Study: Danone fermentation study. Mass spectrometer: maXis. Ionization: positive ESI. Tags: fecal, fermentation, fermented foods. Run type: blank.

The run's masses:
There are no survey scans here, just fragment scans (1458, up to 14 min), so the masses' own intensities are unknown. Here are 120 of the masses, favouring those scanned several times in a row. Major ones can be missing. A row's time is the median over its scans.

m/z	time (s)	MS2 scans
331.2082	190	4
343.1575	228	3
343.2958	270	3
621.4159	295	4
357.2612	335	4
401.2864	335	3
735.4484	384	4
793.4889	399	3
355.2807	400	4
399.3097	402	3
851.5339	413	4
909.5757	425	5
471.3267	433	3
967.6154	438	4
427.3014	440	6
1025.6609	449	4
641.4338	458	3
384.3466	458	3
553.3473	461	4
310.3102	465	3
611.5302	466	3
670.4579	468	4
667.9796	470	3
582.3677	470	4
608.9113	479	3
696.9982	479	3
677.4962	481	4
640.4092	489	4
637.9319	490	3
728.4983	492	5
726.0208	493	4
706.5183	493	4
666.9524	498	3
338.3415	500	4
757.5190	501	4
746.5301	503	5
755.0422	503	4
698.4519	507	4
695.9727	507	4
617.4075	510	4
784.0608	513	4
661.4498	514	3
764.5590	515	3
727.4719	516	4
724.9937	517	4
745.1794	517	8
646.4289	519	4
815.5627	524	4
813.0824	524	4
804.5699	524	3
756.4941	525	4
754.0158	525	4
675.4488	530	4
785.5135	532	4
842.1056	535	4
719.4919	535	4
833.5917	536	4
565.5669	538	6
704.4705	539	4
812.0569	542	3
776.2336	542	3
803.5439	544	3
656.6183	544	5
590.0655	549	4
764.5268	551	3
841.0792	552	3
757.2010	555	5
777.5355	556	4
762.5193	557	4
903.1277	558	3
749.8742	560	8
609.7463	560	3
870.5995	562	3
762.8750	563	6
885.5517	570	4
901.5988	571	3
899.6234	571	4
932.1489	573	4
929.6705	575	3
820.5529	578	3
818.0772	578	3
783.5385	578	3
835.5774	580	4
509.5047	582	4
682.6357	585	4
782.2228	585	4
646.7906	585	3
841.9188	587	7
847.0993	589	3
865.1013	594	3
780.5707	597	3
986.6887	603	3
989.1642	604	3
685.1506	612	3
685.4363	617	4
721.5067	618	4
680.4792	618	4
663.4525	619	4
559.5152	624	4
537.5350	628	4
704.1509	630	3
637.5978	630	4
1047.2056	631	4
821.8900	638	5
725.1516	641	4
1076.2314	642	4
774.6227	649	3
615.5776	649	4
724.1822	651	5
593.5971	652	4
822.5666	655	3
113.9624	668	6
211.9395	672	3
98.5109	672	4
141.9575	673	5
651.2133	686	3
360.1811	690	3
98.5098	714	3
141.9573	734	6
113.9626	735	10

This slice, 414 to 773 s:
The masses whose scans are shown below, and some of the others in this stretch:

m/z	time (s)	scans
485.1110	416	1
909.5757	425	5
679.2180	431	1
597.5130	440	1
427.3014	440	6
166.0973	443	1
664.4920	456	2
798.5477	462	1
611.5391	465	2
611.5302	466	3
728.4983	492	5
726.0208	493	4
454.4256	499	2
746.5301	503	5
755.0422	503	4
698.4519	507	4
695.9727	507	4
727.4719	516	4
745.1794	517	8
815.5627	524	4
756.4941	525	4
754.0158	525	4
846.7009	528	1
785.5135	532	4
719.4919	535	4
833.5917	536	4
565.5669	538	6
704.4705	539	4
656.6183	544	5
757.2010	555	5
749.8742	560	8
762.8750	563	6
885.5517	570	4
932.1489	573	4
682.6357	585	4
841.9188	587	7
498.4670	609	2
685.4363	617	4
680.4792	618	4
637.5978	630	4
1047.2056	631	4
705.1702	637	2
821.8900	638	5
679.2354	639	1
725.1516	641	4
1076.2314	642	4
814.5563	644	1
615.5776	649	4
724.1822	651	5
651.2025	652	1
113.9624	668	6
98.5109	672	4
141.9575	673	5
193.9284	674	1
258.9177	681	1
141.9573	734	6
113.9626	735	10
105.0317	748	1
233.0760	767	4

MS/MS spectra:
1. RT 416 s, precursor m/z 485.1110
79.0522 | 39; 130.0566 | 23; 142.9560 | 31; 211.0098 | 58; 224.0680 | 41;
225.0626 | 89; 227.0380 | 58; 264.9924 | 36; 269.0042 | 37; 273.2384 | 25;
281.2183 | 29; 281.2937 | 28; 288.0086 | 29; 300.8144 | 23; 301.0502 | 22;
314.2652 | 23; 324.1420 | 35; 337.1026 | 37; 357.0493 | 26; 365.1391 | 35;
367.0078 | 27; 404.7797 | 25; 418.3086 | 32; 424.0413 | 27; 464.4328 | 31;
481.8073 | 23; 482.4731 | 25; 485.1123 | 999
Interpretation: The ion is C23H21F3N2NaO3S+. Another ion of the same compound would help confirm this.
Peak formulas, by exact mass:
m/z 227.0380 C11H6F2N2Na+
m/z 365.1391 C20H21FNNaO3+•
m/z 367.0078 C17H8F2NNaO3S+•
m/z 485.1123 C23H21F3N2NaO3S+ (precursor)

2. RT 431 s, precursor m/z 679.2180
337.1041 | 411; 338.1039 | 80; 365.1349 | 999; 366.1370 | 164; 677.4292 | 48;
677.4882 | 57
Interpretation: Formula candidates: C27H39N2O18+ 0.20.

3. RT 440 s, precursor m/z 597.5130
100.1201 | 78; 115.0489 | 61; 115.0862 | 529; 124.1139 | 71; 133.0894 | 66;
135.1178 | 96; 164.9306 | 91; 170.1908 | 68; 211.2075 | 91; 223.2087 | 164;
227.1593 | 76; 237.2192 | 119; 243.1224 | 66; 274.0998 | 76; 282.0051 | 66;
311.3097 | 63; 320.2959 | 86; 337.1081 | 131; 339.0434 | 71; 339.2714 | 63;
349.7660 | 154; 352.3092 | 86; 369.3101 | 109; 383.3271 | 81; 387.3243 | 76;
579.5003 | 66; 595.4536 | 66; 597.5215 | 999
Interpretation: Precursor loses H2O to 579.5003. Low-mass fragments fit 170.1908 C11H24N+, 115.0862 C5H11N2O+.

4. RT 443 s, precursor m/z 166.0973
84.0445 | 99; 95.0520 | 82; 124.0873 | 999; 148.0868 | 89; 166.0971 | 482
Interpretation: Likely formula C8H11N3O ([M+H]+, ion C8H12N3O+).
Peak formulas, by exact mass:
m/z 84.0445 C4H6NO+
m/z 124.0873 C6H10N3+
m/z 148.0868 C8H10N3+
m/z 166.0971 C8H12N3O+ (precursor)
Structure candidates for C8H11N3O [M+H]+, most likely first:
0.05 N-(2,4-diaminophenyl)acetamide, CC(=O)Nc1ccc(N)cc1N
0.04 CC(=O)Nc1cc(C)cc(N)n1 (in silico)
0.03 CC(=O)Nc1ccc(C)c(N)n1 (in silico)
0.03 CC(=O)Nc1nc(N)ccc1C (in silico)
0.85 other

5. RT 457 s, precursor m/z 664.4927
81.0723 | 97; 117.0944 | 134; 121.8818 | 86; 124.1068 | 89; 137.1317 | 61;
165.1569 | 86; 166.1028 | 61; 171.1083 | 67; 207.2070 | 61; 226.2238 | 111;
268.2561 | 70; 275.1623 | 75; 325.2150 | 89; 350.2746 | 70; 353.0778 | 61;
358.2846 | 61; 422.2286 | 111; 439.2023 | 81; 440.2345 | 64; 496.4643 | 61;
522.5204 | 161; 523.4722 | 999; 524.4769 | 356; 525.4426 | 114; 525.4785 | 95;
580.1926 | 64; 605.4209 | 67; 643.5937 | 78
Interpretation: Level 3: PE 30:0 | C35H70NO8P | [M+H]+.
Peak formulas, by exact mass:
m/z 137.1317 C10H17+
m/z 275.1623 C17H23O3+
m/z 422.2286 C19H37NO7P+
m/z 523.4722 C33H63O4+
m/z 525.4426 C32H62O3P+

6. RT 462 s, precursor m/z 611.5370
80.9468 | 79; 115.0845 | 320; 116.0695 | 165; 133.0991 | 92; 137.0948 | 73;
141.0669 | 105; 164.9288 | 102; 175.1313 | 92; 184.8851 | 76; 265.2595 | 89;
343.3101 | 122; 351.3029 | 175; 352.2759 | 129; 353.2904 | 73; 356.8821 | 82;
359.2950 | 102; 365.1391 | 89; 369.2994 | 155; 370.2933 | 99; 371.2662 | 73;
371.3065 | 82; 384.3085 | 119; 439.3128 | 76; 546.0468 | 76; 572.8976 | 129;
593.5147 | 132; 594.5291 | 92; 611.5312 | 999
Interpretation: Low-mass fragments fit 116.0695 C5H10NO2+.

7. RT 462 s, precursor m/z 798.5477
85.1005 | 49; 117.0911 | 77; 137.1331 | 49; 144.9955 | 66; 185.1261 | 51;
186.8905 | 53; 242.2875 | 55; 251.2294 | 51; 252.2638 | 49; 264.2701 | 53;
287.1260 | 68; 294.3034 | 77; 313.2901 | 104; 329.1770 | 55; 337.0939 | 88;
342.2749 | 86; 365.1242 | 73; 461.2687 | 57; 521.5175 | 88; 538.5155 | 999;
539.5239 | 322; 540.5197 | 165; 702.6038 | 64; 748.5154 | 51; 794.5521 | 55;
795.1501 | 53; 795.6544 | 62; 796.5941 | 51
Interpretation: Tentatively the lipid PI-Cer 34:0;O3 (C40H80NO12P, [M+H]+).
Peak formulas, by exact mass:
m/z 85.1005 C6H13+
m/z 117.0911 C6H13O2+
m/z 137.1331 C10H17+
m/z 313.2901 C23H37+
m/z 365.1242 C18H21O8+
m/z 538.5155 C34H68NO3+

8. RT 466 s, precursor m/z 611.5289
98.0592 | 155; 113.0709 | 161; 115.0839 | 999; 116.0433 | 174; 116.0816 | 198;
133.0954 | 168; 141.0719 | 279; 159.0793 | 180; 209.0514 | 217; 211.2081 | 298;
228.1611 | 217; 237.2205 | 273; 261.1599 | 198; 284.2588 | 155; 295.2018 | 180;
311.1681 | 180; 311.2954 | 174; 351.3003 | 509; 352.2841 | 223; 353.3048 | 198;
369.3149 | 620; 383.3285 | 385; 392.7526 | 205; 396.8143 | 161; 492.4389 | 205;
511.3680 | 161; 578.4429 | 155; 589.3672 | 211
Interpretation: Low-mass fragments fit 116.0816 C4H10N3O+, 113.0709 C5H9N2O+.

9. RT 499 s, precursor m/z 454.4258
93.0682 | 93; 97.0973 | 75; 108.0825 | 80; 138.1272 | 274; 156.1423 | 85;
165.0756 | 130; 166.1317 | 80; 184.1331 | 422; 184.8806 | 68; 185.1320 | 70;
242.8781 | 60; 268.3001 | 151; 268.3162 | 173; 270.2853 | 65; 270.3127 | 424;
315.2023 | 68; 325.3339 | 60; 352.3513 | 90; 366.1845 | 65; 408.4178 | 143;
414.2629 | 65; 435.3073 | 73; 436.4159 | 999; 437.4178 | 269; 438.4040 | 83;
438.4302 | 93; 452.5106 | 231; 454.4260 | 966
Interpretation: The ion is C28H56NO3+.
Peak formulas, by exact mass:
m/z 138.1272 C9H16N+
m/z 184.1331 C10H18NO2+
m/z 185.1320 C14H17+
m/z 268.3001 C18H38N+
m/z 408.4178 C27H54NO+
m/z 436.4159 C28H54NO2+
m/z 454.4260 C28H56NO3+ (precursor)

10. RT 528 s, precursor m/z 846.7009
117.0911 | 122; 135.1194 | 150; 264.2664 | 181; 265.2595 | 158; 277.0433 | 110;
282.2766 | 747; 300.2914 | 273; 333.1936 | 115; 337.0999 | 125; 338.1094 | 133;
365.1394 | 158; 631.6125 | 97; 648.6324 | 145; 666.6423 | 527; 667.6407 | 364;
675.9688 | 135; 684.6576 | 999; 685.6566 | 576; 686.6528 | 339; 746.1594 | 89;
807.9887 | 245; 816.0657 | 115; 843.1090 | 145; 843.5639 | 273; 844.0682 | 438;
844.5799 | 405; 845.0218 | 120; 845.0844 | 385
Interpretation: The ion is C48H96NO10+.

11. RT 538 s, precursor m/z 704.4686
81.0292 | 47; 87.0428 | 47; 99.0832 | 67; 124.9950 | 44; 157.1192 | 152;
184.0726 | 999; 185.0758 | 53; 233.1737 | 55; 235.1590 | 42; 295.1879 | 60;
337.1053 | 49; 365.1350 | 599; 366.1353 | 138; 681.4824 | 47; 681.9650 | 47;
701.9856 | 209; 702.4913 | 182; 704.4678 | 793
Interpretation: ether phosphatidylcholine; PC O-32:8; C40H66NO7P; [M+H]+.
Peak formulas, by exact mass:
m/z 184.0726 C5H15NO4P+
m/z 233.1737 C12H25O4+
m/z 366.1353 C22H23O3P+•
m/z 704.4678 C40H67NO7P+ (precursor)

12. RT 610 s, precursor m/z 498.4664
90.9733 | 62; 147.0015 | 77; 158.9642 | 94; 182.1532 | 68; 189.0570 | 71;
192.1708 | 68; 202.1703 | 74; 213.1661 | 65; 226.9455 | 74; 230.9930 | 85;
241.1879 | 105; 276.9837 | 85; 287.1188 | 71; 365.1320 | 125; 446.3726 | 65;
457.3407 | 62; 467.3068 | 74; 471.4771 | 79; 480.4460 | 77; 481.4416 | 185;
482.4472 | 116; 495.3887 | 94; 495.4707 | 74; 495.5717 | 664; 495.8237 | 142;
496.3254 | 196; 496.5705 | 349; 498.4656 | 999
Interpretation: Unassigned.

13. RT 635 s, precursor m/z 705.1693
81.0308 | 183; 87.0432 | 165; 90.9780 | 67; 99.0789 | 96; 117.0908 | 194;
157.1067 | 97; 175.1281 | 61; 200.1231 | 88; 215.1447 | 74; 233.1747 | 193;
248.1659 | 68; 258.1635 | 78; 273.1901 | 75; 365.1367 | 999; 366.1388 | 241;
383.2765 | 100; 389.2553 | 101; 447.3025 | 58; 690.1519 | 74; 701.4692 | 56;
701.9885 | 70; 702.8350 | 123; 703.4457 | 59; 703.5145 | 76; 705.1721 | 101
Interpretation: Low-mass fragments fit 87.0432 C4H7O2+.

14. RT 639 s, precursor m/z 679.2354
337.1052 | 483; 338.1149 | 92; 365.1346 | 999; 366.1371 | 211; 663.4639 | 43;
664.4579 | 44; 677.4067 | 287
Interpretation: Formula candidates: C34H40NaO13+ 0.15.

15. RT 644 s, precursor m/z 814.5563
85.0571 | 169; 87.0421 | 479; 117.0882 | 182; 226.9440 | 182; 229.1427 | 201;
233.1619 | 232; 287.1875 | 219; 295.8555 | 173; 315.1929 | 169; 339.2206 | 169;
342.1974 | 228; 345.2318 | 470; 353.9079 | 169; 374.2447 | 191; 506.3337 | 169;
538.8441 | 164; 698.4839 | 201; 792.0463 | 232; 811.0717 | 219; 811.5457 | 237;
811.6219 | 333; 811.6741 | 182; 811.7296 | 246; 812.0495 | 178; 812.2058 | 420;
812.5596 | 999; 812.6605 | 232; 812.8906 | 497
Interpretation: Ion formula probably C42H82NNaO10P+.

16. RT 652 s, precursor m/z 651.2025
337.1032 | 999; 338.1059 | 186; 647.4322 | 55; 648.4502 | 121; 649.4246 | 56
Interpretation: Formula candidates: C29H35N2O15+ 0.10.

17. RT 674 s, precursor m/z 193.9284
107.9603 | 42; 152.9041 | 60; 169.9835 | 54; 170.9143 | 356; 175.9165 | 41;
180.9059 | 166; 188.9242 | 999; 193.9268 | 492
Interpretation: Likely inorganic or metal-containing ion.

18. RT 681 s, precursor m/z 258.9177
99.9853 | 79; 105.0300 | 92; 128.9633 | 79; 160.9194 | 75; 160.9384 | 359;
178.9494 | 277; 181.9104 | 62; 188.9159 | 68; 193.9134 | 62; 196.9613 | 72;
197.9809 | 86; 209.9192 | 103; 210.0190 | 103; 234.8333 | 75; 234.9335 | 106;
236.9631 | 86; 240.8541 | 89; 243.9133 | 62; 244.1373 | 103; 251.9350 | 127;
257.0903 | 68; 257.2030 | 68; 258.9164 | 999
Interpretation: Likely inorganic or metal-containing ion.

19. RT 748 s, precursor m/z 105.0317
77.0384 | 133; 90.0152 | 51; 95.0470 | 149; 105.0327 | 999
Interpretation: Ion formula probably C7H5O+.

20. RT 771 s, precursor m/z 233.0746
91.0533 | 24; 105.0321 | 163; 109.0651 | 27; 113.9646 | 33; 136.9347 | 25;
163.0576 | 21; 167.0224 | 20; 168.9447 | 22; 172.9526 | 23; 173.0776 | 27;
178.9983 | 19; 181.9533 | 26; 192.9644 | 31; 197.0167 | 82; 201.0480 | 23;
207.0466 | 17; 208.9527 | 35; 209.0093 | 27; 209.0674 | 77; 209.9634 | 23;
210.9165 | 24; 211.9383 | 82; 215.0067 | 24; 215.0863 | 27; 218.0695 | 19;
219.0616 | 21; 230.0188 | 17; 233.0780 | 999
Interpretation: Precursor loses CH4O to 201.0480. Low-mass fragments fit 91.0533 C7H7+.

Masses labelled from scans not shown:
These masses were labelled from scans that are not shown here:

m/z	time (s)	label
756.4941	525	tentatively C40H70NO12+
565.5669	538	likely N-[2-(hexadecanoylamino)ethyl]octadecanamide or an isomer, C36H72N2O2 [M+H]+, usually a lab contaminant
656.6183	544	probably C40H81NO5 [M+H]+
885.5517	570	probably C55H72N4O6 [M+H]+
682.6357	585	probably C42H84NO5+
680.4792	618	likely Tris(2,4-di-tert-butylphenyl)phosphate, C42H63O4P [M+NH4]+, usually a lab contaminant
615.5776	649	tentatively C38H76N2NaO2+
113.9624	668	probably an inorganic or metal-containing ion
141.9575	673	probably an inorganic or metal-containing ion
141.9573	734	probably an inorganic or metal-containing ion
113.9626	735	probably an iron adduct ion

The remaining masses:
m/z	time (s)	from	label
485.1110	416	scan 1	probably C23H21F3N2NaO3S+
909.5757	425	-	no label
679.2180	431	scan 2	no label
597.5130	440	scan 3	no label
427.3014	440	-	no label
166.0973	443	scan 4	probably C8H11N3O [M+H]+
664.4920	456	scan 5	PE 30:0, C35H70NO8P [M+H]+
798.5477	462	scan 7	tentatively PI-Cer 34:0;O3, C40H80NO12P [M+H]+
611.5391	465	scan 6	no label
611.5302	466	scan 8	no label
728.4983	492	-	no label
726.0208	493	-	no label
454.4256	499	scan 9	C28H56NO3+
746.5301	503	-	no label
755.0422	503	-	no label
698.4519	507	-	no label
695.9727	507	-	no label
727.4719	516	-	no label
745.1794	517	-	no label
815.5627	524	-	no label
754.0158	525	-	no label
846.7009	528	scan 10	probably C48H96NO10+
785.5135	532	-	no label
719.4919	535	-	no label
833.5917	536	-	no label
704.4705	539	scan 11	PC O-32:8, C40H66NO7P [M+H]+
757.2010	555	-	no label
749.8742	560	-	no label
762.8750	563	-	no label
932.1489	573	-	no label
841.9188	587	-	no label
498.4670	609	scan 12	no label
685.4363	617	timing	probably [M+Na]+ of the molecule that gives 680.4792 (likely Tris(2,4-di-tert-butylphenyl)phosphate), usually a lab contaminant
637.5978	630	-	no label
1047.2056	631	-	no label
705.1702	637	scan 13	no label
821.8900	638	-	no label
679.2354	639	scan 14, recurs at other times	no label (perhaps background, or a peak's tail)
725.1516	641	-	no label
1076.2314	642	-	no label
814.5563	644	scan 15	tentatively C42H82NNaO10P+
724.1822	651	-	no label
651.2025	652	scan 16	no label
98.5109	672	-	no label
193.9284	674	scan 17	probably an inorganic or metal-containing ion
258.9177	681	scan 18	probably an inorganic or metal-containing ion
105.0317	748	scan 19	tentatively C7H5O+
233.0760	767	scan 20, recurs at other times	no label (perhaps background, or a peak's tail)

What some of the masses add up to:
- At 618 s, 2 masses probably come from one molecule, likely Tris(2,4-di-tert-butylphenyl)phosphate (C42H63O4P), usually a lab contaminant: 680.4792 [M+NH4]+ and 685.4363 [M+Na]+.